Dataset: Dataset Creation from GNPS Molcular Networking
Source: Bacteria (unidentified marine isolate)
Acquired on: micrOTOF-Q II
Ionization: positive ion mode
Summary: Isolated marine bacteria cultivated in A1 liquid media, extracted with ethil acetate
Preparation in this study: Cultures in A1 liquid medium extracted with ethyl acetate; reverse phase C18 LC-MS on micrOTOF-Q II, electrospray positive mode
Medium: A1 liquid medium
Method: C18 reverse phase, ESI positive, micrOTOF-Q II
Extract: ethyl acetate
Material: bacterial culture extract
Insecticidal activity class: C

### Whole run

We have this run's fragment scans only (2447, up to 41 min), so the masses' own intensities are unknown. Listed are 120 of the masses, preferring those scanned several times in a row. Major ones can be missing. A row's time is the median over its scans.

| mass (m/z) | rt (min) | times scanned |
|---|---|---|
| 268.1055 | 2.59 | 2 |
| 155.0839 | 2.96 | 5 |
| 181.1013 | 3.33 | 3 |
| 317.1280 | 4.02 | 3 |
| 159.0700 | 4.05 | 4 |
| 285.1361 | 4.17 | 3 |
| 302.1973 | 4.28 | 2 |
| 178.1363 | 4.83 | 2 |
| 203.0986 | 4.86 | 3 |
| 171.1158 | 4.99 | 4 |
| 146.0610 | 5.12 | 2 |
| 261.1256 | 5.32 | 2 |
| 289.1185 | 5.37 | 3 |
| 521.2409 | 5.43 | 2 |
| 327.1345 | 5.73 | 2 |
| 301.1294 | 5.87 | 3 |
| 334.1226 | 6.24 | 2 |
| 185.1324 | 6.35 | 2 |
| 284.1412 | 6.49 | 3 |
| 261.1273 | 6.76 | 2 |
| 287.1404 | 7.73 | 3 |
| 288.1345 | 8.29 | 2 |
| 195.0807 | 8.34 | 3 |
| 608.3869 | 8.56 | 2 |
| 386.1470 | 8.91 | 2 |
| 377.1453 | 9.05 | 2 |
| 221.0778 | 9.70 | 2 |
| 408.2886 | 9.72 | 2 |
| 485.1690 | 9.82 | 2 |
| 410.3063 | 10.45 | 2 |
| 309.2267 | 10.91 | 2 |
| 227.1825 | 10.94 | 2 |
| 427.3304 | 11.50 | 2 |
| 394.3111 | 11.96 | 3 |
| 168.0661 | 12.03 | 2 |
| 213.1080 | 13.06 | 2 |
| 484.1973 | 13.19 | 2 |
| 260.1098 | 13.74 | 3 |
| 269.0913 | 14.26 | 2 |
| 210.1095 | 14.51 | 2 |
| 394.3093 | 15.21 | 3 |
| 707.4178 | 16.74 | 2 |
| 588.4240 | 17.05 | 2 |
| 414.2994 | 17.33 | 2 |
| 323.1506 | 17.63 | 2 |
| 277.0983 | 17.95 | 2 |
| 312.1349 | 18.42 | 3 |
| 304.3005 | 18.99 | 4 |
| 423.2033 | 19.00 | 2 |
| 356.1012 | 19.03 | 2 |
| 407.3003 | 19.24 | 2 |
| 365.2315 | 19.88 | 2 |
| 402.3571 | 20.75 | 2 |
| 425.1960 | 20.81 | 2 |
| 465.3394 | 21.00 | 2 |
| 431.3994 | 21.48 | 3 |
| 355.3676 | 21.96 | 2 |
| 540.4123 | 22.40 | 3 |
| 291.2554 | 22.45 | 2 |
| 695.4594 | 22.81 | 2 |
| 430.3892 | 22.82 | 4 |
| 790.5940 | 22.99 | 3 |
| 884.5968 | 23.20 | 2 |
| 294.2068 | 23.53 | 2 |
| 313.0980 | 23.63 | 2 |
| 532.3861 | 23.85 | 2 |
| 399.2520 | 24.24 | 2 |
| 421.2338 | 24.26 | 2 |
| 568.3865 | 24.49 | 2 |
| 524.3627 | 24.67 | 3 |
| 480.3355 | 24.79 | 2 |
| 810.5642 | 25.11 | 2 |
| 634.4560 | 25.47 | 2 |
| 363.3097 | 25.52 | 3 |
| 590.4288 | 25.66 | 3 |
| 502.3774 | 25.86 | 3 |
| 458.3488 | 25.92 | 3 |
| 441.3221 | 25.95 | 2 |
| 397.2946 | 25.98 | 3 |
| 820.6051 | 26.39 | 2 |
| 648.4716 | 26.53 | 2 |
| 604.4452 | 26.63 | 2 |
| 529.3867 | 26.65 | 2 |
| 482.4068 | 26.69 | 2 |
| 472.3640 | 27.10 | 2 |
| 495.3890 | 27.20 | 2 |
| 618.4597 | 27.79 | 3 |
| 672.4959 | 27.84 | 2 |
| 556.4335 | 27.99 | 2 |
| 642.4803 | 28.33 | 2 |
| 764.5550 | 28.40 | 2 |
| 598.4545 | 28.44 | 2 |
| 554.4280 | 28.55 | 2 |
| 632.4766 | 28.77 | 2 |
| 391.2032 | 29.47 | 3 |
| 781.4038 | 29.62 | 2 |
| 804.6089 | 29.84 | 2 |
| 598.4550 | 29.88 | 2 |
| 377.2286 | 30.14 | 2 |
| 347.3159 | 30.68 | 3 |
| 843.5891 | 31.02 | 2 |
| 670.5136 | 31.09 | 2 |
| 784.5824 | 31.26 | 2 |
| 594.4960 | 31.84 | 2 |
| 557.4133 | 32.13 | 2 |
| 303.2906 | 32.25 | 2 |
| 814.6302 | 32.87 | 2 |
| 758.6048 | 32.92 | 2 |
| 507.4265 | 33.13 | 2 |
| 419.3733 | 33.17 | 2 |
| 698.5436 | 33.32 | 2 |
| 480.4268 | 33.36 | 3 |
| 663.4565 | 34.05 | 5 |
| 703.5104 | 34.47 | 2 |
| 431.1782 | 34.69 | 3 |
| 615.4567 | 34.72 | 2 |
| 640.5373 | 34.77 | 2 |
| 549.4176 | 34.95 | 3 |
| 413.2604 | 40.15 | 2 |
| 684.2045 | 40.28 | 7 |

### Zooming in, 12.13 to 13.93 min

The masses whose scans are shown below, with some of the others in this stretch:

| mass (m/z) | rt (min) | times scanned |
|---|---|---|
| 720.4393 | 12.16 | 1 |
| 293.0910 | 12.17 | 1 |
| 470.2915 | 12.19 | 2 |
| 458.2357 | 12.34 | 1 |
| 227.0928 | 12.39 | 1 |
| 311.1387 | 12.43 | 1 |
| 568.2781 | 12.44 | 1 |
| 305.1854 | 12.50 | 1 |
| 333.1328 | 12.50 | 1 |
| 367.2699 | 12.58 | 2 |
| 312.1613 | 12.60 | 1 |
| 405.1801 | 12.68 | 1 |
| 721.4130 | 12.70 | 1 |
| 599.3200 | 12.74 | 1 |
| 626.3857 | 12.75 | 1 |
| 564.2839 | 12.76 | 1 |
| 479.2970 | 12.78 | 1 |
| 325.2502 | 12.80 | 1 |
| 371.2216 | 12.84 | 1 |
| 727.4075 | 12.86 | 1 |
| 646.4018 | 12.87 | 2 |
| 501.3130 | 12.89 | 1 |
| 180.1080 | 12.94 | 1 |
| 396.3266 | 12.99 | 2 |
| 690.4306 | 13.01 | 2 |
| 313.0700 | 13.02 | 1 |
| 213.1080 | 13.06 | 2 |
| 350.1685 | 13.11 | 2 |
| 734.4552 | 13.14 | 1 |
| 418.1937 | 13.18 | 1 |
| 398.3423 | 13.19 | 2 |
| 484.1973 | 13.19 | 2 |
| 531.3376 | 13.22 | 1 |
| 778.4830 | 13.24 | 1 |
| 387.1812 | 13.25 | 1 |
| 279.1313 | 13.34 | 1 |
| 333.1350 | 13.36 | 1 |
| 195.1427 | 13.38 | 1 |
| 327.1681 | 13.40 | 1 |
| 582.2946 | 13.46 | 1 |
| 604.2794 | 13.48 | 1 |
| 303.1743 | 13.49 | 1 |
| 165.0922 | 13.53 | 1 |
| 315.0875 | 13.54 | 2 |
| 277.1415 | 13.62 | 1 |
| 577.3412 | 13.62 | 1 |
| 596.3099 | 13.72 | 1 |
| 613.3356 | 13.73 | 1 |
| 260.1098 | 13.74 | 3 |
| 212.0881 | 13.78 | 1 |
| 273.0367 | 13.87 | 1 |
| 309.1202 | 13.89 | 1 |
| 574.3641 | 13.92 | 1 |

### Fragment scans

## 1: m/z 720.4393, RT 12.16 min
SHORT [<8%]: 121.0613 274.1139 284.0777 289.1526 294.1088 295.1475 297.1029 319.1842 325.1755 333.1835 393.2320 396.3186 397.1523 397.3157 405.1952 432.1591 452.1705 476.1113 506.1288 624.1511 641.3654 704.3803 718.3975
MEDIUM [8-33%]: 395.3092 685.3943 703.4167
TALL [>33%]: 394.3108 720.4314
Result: Ranked ion formulas (unconfirmed): C36H63N3NaO10+ 0.20; C36H67NO11P+ 0.13. Neutral losses: H2O + NH3 to 685.3943.

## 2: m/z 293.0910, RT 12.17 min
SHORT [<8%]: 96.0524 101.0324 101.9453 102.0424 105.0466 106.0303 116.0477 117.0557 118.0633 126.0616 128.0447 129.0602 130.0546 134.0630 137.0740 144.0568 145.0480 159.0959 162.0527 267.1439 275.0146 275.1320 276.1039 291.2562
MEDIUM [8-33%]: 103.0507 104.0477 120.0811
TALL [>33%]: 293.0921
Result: Neutral losses: C6H8O6 to 117.0557. By mass alone: 101.0324 C3H5N2O2+.

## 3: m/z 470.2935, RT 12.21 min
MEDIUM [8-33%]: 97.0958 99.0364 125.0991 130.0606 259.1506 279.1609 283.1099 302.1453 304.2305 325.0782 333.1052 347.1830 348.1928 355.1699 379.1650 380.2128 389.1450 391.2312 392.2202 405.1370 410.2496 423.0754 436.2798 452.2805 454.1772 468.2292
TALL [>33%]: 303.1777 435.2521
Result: Neutral losses: H2O to 452.2805, H2O + NH3 to 435.2521.

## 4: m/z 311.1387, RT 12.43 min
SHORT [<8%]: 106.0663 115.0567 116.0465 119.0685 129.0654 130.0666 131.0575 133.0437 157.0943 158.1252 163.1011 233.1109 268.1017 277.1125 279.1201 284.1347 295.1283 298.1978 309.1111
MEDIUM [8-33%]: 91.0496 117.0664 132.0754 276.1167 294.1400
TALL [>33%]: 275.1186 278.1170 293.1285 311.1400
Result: Likely formula C18H18N2O3 ([M+H]+, ion C18H19N2O3+). Estimated probability 0.84.
Annotated peaks: m/z 311.1400 C18H19N2O3+ (precursor); m/z 293.1285 C18H17N2O2+ (H2O lost); m/z 275.1186 C18H15N2O+ (2 H2O lost); m/z 129.0654 C5H9N2O2+; m/z 119.0685 C5H11O3+; m/z 117.0664 C4H9N2O2+; m/z 106.0663 C7H8N+; m/z 91.0496 C2H7N2O2+

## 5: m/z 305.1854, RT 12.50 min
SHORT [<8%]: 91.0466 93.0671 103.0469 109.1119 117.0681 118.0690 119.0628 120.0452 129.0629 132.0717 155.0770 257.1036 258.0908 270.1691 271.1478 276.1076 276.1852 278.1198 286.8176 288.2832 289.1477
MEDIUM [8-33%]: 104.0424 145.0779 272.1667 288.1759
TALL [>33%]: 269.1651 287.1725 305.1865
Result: Best ion formula, uncertain: C17H25N2O3+. Estimated probability 0.53.
Annotated peaks: m/z 305.1865 C17H25N2O3+ (precursor); m/z 287.1725 C17H23N2O2+ (H2O lost); m/z 269.1651 C17H21N2O+ (2 H2O lost)

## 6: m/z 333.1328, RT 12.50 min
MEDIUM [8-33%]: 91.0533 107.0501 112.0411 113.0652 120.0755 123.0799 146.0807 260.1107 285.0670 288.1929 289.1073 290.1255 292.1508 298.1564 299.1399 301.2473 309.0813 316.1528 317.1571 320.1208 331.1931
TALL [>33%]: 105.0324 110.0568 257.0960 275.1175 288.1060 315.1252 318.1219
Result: Ranked ion formulas (unconfirmed): C19H17N4O2+ 0.13. Neutral losses: HNCO to 290.1255.

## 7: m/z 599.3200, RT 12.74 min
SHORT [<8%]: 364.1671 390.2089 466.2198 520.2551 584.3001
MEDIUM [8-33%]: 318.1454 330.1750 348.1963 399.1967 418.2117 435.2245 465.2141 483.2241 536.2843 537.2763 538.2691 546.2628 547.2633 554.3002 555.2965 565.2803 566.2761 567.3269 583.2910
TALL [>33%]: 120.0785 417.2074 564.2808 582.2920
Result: Ranked ion formulas (unconfirmed): C35H43N4O5+ 0.17; C29H47N2O11+ 0.09; C33H44N4NaO5+ 0.08. Neutral losses: NH3 to 582.2920, H2O + NH3 to 564.2808, CH3NO to 554.3002.

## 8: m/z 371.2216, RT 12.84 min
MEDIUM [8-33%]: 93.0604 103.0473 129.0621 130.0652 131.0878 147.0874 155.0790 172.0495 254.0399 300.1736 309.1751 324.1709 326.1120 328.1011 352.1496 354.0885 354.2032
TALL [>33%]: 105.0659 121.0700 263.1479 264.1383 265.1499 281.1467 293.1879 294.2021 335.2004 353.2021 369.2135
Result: Neutral losses: 2 H2O to 335.2004.

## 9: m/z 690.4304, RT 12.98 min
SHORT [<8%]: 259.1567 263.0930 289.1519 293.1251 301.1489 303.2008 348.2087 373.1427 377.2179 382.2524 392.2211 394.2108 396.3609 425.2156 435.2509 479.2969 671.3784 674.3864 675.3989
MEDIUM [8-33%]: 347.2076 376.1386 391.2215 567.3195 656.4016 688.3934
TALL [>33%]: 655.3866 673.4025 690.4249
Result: Ranked ion formulas (unconfirmed): C37H60N3O9+ 0.16; C35H61N3NaO9+ 0.09. Neutral losses: NH3 to 673.4025, H2O + NH3 to 655.3866.

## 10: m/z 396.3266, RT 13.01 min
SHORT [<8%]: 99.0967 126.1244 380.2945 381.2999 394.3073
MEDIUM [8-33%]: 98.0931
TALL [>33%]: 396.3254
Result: Ion formula C27H42NO+; adduct and structure open.

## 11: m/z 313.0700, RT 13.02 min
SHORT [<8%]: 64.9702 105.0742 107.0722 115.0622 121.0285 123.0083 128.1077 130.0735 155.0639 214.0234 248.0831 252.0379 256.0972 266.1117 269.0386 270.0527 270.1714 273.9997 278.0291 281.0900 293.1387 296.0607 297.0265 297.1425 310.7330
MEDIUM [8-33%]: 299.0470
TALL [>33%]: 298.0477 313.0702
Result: Likely formula C17H12O6 ([M+H]+, ion C17H13O6+). Estimated probability 0.90.
Annotated peaks: m/z 313.0702 C17H13O6+ (precursor); m/z 121.0285 C7H5O2+

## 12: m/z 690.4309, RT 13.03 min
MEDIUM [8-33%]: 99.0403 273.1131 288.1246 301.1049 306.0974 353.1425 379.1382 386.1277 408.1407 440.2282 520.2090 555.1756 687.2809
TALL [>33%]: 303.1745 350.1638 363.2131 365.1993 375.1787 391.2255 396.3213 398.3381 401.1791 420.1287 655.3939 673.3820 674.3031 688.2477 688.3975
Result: Ranked ion formulas (unconfirmed): C35H61N3NaO9+ 0.08. Neutral losses: H2O + NH3 to 655.3939.

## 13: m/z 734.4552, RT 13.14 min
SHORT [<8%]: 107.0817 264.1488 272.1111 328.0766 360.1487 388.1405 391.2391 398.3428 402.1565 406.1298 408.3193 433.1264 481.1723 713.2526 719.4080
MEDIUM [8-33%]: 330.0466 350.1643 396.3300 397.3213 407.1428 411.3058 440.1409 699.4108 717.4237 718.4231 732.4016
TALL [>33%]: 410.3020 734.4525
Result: Neutral losses: NH3 to 717.4237, H2O + NH3 to 699.4108.

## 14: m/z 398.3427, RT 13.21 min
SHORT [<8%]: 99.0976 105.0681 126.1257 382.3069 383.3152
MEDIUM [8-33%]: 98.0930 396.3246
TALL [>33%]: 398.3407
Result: Ion formula C27H44NO+; adduct and structure open.

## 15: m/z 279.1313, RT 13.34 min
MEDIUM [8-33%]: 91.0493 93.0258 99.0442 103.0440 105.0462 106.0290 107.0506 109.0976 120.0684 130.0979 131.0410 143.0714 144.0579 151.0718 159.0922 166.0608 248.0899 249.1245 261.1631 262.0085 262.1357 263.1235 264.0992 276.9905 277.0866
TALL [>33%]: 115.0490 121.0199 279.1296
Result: Neutral losses: CH5N to 248.0899.

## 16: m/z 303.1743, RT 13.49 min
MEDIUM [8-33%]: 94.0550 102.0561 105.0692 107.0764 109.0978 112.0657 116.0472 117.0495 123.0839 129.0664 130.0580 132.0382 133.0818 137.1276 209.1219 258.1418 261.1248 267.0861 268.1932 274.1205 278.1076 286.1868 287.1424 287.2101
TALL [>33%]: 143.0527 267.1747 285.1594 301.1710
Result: Neutral losses: C3H6 to 261.1248. By mass alone: 102.0561 C4H8NO2+.

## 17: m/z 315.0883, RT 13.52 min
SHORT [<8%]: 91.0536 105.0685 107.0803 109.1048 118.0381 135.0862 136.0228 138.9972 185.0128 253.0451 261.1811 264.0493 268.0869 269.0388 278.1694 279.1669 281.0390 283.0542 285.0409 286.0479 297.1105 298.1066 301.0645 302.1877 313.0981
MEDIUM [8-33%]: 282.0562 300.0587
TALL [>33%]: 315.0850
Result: Likely formula C17H14O6 ([M+H]+, ion C17H15O6+).

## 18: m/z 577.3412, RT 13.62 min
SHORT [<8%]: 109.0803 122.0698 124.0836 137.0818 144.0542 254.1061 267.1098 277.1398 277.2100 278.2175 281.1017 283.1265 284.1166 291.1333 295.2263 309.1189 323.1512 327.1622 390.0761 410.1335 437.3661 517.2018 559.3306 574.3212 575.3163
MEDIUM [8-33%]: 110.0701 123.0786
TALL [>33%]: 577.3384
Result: Best formula C31H41FN8O2 as [M+H]+; not identified further.
Annotated peaks: m/z 577.3384 C31H42FN8O2+ (precursor); m/z 559.3306 C31H40FN8O+ (H2O lost); m/z 283.1265 C14H15N6O+; m/z 281.1017 C15H13N4O2+; m/z 122.0698 C6H8N3+

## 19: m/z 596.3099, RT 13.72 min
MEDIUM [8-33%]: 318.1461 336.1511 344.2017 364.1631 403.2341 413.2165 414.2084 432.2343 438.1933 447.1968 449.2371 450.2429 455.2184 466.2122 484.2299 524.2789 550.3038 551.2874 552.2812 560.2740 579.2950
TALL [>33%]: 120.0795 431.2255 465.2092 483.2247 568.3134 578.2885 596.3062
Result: Neutral losses: CO to 568.3134, CH3NO to 551.2874, CH2O2 to 550.3038.

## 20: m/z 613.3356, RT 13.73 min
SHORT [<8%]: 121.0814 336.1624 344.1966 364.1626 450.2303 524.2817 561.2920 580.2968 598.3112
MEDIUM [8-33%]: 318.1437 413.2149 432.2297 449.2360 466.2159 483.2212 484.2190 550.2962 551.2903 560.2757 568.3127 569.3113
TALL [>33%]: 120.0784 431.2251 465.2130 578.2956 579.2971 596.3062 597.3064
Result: Ranked ion formulas (unconfirmed): C36H45N4O5+ 0.18; C30H49N2O11+ 0.09. Neutral losses: NH3 to 596.3062, H2O + NH3 to 578.2956, CH3NO to 568.3127.

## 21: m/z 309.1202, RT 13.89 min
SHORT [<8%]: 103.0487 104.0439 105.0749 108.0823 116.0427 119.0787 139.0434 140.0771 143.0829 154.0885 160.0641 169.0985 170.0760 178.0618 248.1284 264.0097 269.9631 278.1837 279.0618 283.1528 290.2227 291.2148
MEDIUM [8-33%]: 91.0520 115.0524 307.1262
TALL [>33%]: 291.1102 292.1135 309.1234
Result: Ranked ion formulas (unconfirmed): C13H17N4O5+ 0.38. Neutral losses: H2O to 291.1102.

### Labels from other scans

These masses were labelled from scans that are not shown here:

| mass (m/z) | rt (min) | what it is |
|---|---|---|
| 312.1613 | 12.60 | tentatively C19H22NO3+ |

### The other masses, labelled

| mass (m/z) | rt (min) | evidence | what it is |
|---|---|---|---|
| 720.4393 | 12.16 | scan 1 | not assigned |
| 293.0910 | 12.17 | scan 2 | not assigned |
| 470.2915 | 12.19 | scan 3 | not assigned |
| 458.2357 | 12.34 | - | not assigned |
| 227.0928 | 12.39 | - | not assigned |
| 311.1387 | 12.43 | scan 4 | probably C18H18N2O3 [M+H]+ |
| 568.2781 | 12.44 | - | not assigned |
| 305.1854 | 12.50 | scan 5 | tentatively C17H25N2O3+ |
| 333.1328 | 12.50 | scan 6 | not assigned |
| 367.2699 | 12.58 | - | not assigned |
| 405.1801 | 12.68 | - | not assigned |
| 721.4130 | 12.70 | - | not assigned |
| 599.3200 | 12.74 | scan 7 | not assigned |
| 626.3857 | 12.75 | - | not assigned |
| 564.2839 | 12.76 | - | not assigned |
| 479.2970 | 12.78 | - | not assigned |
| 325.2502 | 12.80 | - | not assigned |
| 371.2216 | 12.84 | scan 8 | not assigned |
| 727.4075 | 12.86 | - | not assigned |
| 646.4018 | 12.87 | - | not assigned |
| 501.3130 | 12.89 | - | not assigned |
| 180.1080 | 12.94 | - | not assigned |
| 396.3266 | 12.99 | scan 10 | probably C27H42NO+ |
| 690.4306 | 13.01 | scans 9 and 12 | not assigned |
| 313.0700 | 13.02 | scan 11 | probably C17H12O6 [M+H]+ |
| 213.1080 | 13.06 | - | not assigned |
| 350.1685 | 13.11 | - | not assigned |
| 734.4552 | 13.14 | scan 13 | not assigned |
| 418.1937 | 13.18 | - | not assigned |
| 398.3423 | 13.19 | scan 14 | probably C27H44NO+ |
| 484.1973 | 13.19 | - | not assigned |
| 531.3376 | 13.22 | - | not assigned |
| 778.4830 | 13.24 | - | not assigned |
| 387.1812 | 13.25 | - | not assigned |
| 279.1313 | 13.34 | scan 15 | not assigned |
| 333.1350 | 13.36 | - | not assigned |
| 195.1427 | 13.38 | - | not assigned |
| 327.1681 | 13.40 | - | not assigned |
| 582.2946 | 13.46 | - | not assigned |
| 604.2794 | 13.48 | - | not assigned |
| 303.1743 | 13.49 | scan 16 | not assigned |
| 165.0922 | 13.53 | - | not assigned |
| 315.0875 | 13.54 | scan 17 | probably C17H14O6 [M+H]+ |
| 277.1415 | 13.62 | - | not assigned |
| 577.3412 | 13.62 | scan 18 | probably C31H41FN8O2 [M+H]+ |
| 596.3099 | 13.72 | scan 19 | not assigned |
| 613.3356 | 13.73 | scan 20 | not assigned |
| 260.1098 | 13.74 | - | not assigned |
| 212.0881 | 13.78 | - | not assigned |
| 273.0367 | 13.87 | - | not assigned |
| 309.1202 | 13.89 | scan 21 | not assigned |
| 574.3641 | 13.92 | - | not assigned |